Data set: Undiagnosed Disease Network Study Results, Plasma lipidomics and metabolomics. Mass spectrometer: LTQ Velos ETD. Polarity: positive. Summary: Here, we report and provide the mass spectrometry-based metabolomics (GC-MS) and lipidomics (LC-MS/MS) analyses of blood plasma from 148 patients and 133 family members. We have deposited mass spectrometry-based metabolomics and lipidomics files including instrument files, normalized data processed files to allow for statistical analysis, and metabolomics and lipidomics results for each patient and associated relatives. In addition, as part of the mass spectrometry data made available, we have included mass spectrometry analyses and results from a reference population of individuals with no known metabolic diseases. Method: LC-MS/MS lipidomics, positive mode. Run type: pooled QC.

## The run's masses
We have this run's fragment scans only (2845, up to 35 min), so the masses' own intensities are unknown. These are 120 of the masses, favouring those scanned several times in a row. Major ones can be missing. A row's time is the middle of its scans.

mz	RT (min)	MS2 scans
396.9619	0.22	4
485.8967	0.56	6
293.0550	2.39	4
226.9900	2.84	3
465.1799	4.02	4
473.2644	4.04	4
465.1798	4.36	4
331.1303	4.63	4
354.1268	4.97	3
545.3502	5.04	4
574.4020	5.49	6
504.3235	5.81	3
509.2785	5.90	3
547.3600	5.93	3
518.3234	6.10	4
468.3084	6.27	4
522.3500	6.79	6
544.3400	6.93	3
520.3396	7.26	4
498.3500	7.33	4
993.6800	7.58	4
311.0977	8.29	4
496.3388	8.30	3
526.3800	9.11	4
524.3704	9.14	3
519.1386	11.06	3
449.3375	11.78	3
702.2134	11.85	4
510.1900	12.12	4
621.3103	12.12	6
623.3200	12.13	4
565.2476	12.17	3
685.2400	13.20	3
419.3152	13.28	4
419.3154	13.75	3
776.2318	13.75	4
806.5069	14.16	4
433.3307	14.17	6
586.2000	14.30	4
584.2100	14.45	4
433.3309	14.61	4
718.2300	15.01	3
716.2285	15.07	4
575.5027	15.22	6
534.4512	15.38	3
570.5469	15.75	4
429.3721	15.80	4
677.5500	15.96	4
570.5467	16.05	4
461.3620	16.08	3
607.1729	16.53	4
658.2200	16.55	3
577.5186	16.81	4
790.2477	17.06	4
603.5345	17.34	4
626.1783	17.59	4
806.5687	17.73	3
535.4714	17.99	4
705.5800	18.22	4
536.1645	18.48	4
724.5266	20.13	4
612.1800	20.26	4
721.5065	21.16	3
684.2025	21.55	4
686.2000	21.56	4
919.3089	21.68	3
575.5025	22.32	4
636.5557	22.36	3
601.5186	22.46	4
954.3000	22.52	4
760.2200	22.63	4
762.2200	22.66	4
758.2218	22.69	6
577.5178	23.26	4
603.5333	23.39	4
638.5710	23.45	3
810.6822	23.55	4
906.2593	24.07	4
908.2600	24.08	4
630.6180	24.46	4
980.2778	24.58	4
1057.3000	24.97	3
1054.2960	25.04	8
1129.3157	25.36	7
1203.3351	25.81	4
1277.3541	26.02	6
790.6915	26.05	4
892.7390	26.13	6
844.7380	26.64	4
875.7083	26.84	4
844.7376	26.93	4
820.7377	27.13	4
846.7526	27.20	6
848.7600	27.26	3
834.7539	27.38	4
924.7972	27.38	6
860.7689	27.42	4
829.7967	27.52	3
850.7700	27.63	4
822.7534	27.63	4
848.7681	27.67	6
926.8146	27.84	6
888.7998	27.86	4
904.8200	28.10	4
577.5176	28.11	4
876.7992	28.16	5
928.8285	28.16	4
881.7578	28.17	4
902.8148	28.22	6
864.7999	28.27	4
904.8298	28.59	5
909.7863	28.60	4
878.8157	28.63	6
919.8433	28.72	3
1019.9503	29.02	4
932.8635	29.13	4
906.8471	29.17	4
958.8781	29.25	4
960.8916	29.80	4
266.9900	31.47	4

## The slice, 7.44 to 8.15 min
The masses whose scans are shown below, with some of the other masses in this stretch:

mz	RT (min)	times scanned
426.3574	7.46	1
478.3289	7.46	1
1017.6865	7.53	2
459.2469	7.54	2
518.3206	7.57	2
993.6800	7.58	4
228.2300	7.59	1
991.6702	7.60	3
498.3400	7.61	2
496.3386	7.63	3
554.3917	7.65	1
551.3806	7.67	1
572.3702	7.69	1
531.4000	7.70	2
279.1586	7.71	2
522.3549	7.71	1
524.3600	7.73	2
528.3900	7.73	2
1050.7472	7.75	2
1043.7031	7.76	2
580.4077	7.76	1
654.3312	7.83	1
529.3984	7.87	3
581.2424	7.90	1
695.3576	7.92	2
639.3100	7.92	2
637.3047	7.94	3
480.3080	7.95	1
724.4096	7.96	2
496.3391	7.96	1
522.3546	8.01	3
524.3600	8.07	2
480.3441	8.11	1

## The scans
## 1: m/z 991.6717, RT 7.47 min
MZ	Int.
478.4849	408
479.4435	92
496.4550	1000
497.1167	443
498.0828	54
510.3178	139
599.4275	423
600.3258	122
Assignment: Tentative composition C48H101N2O14P2+. A better scan would help confirm this.

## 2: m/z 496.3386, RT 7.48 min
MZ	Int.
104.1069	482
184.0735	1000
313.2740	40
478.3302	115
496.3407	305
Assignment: [M+H]+ of LPC 16:0, C24H50NO7P (rule-based lipid annotation). Branching and the place of the chain on the backbone are not determined.
Peak formulas, by exact mass: 104.1069 = C5H14NO+; 184.0735 = C5H15NO4P+; 313.2740 = C19H37O3+; 478.3302 = C24H49NO6P+ (H2O lost); 496.3407 = C24H51NO7P+ precursor

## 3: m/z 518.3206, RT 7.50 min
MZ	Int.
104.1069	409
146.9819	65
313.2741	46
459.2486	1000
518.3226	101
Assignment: Appears at about the same time as scan 2, and the two masses fit one molecule, C24H50NO7P, as [M+H]+ there and [M+Na]+ here. Probably LPC 16:0, C24H50NO7P, as [M+Na]+.
Peak formulas, by exact mass: 104.1069 = C5H14NO+; 146.9819 = C2H5NaO4P+; 313.2741 = C19H37O3+; 459.2486 = C21H41NaO7P+ (C3H9N lost); 518.3226 = C24H50NNaO7P+ precursor

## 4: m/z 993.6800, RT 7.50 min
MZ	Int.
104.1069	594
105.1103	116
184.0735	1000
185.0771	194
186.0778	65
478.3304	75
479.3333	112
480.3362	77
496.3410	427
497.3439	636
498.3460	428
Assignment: Tentative composition C48H101N2O14P2+. The selected precursor is its M+2 isotope peak.

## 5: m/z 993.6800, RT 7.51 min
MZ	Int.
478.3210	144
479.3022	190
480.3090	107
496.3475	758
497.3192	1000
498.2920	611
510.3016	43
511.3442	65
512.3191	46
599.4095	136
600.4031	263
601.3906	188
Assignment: Tentative composition C48H101N2O14P2+. The selected precursor is its M+2 isotope peak.

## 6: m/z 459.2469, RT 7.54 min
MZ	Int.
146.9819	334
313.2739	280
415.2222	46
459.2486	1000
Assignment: [M+Na]+ of C21H41O7P; a weak lead is C=COP(=O)(O)OCC(O)COC(=O)CCCCCCCCCCCCCCC or something close to it.
Peak formulas, by exact mass: 146.9819 = C2H5NaO4P+; 313.2739 = C19H37O3+; 415.2222 = C19H37NaO6P+ (C2H4O lost); 459.2486 = C21H41NaO7P+ precursor
Candidates for C21H41O7P [M+Na]+, with the chance of each: C=COP(=O)(O)OCC(O)COC(=O)CCCCCCCCCCCCCCC: 0.25; CCCCCCCCCCCCCCCC(=O)OCC(O)COP1(=O)OCCO1 (in silico): 0.10; not listed: 0.65

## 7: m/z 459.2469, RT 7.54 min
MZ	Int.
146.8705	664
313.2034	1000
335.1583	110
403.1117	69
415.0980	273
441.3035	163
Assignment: Tentative composition C21H41NaO7P+. A better scan would help confirm this.

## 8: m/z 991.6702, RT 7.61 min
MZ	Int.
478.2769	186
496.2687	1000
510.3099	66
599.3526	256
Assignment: Elutes with scan 2, and the two masses fit one molecule, C24H50NO7P, as [M+H]+ there and [2M+H]+ here. That would make the ion C48H101N2O14P2+.
Peak formulas, by exact mass: 510.3099 = C24H50NO6P2+

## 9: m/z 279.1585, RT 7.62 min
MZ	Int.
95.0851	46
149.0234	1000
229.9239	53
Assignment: [M+H]+ of C16H22O4; a weak lead is Dibutyl phthalate, CCCCOC(=O)c1ccccc1C(=O)OCCCC or something close to it.
Peak formulas, by exact mass: 95.0851 = C7H11+; 149.0234 = C8H5O3+

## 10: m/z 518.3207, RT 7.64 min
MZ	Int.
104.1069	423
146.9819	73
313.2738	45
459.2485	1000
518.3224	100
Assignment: Appears at about the same time as scan 2, and together they fit one molecule, C24H50NO7P, as [M+H]+ there and [M+Na]+ here. Probably LPC 16:0, C24H50NO7P, as [M+Na]+.
Peak formulas, by exact mass: 104.1069 = C5H14NO+; 146.9819 = C2H5NaO4P+; 313.2738 = C19H37O3+; 459.2485 = C21H41NaO7P+ (C3H9N lost); 518.3224 = C24H50NNaO7P+ precursor

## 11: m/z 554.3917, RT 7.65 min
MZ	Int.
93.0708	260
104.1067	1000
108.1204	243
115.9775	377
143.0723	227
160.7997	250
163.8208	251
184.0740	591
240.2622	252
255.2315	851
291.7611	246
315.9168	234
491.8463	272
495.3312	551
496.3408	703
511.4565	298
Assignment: Tentative composition C26H57N3O7P+. A better scan would help confirm this.
Peak formulas, by exact mass: 93.0708 = C7H9+; 104.1067 = C5H14NO+; 184.0740 = C5H15NO4P+; 255.2315 = C16H31O2+; 496.3408 = C24H51NO7P+ (C2H6N2 lost)

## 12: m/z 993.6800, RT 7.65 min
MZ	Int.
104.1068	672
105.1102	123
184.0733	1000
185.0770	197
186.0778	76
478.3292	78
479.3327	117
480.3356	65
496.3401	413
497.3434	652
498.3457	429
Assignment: Tentative composition C48H101N2O14P2+. The selected precursor is its M+2 isotope peak.

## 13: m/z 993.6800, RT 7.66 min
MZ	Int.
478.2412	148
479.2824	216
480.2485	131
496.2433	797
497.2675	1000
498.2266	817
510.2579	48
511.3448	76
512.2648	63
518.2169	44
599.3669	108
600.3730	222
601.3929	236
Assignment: Tentative composition C48H101N2O14P2+. The selected precursor is its M+2 isotope peak.

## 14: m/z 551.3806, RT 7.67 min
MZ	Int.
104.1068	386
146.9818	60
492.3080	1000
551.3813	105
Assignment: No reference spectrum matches. Formula: undetermined. Precursor loses C3H9N to 492.3080. Fragments with one fitting formula: 104.1068 C5H14NO+.

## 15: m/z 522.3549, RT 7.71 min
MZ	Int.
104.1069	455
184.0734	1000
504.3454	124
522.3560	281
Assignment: lysophosphatidylcholine; LPC 18:1; C26H52NO7P; [M+H]+. The chain is known only by its carbons and double bonds.
Peak formulas, by exact mass: 104.1069 = C5H14NO+; 184.0734 = C5H15NO4P+; 504.3454 = C26H51NO6P+ (H2O lost); 522.3560 = C26H53NO7P+ precursor

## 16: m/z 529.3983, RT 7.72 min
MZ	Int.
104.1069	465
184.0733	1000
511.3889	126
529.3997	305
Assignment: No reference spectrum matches. Ranked ion formulas (unconfirmed): C32H53N2O4+ 0.59; C25H58N2O7P+ 0.37. The first would be C32H52N2O4 as [M+H]+. Under C32H53N2O4+: peaks explained: 511.3889 C32H51N2O3+, 104.1069 C5H14NO+. Precursor loses H2O to 511.3889.

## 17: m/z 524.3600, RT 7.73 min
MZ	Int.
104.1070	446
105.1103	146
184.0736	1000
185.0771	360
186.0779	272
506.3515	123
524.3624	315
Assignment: Tentative composition C26H53NO7P+. The selected precursor is its M+2 isotope peak.

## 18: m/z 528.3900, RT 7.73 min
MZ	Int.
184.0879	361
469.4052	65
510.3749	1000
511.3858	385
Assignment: Tentative composition C29H54NO7+. A better scan would help confirm this.

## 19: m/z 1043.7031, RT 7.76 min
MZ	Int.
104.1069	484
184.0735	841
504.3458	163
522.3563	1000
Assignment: Appears at about the same time as scan 15, and together they fit one molecule, C26H52NO7P, as [M+H]+ there and [2M+H]+ here. So this ion is probably C52H105N2O14P2+.
Peak formulas, by exact mass: 104.1069 = C5H14NO+; 184.0735 = C5H15NO4P+

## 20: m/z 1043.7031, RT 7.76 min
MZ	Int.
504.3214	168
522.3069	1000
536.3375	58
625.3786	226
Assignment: Elutes with scan 15, and the two masses fit one molecule, C26H52NO7P, as [M+H]+ there and [2M+H]+ here. That would make the ion C52H105N2O14P2+.

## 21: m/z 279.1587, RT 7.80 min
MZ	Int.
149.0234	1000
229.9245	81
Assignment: [M+H]+ of C16H22O4; a weak lead is Dibutyl phthalate, CCCCOC(=O)c1ccccc1C(=O)OCCCC or something close to it.
Peak formulas, by exact mass: 149.0234 = C8H5O3+

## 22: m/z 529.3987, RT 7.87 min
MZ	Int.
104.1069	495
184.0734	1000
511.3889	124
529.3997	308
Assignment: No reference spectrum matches. Ranked ion formulas (unconfirmed): C32H53N2O4+ 0.78; C25H58N2O7P+ 0.20. The first would be C32H52N2O4 as [M+H]+. Under C32H53N2O4+: assigned ions: 511.3889 C32H51N2O3+, 104.1069 C5H14NO+. Precursor loses H2O to 511.3889.

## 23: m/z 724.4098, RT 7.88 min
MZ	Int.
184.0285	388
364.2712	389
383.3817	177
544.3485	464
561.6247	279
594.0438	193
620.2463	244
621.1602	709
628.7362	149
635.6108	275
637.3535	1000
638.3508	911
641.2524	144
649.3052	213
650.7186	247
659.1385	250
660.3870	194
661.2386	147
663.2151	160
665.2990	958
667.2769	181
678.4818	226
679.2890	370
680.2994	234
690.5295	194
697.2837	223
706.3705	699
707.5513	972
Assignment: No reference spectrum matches. Formula: undetermined. Precursor loses C6H12O6 to 544.3485.

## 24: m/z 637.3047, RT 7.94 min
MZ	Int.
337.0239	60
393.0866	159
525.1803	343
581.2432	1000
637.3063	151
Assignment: Tentative composition C33H51O8P2+. This ion alone may not settle the call.
Peak formulas, by exact mass: 337.0239 = C11H15O8P2+; 393.0866 = C15H23O8P2+; 525.1803 = C25H35O8P2+; 581.2432 = C29H43O8P2+ (C4H8 lost); 637.3063 = C33H51O8P2+ precursor

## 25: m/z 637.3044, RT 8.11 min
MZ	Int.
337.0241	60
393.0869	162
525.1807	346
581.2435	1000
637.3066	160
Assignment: Tentative composition C33H51O8P2+. This ion alone may not settle the call.
Peak formulas, by exact mass: 337.0241 = C11H15O8P2+; 393.0869 = C15H23O8P2+; 525.1807 = C25H35O8P2+; 581.2435 = C29H43O8P2+ (C4H8 lost); 637.3066 = C33H51O8P2+ precursor

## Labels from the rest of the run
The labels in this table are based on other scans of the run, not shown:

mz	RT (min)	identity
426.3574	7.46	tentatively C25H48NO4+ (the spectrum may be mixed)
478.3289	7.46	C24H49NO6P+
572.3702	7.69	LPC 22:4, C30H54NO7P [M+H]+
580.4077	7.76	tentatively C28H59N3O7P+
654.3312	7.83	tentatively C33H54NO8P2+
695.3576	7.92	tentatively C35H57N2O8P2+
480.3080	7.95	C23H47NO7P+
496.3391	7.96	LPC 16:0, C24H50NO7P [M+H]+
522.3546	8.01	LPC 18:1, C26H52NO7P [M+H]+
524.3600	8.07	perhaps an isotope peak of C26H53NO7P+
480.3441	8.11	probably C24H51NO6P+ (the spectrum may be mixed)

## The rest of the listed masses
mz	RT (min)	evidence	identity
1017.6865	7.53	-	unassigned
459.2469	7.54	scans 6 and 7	tentatively C=COP(=O)(O)OCC(O)COC(=O)CCCCCCCCCCCCCCC or an isomer, C21H41O7P [M+Na]+
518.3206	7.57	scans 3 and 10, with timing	probably [M+Na]+ of the molecule that gives 496.3386 (LPC 16:0)
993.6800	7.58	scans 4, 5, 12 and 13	perhaps an isotope peak of C48H101N2O14P2+
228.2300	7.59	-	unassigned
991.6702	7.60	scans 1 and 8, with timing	probably [2M+H]+ of the molecule that gives 496.3386 (LPC 16:0)
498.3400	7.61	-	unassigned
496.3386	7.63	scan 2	LPC 16:0, C24H50NO7P [M+H]+
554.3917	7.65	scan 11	tentatively C26H57N3O7P+
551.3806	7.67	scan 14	unassigned
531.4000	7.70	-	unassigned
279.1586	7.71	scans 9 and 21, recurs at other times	tentatively Dibutyl phthalate or an isomer, C16H22O4 [M+H]+, usually a lab contaminant (perhaps background, or a peak's tail)
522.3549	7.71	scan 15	LPC 18:1, C26H52NO7P [M+H]+
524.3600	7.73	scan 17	perhaps an isotope peak of C26H53NO7P+
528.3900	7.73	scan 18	tentatively C29H54NO7+
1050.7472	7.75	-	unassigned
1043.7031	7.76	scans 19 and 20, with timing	probably [2M+H]+ of the molecule that gives 522.3549 (LPC 18:1)
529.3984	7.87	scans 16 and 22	unassigned
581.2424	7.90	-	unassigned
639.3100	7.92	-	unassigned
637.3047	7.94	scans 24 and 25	tentatively C33H51O8P2+
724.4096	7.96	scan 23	unassigned

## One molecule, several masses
- At 7.63 min, 3 masses probably come from one molecule, LPC 16:0 (C24H50NO7P): 496.3386 [M+H]+, 518.3206 [M+Na]+ and 991.6702 [2M+H]+.
- At 7.71 min, 2 masses probably come from one molecule, LPC 18:1 (C26H52NO7P): 522.3549 [M+H]+ and 1043.7031 [2M+H]+.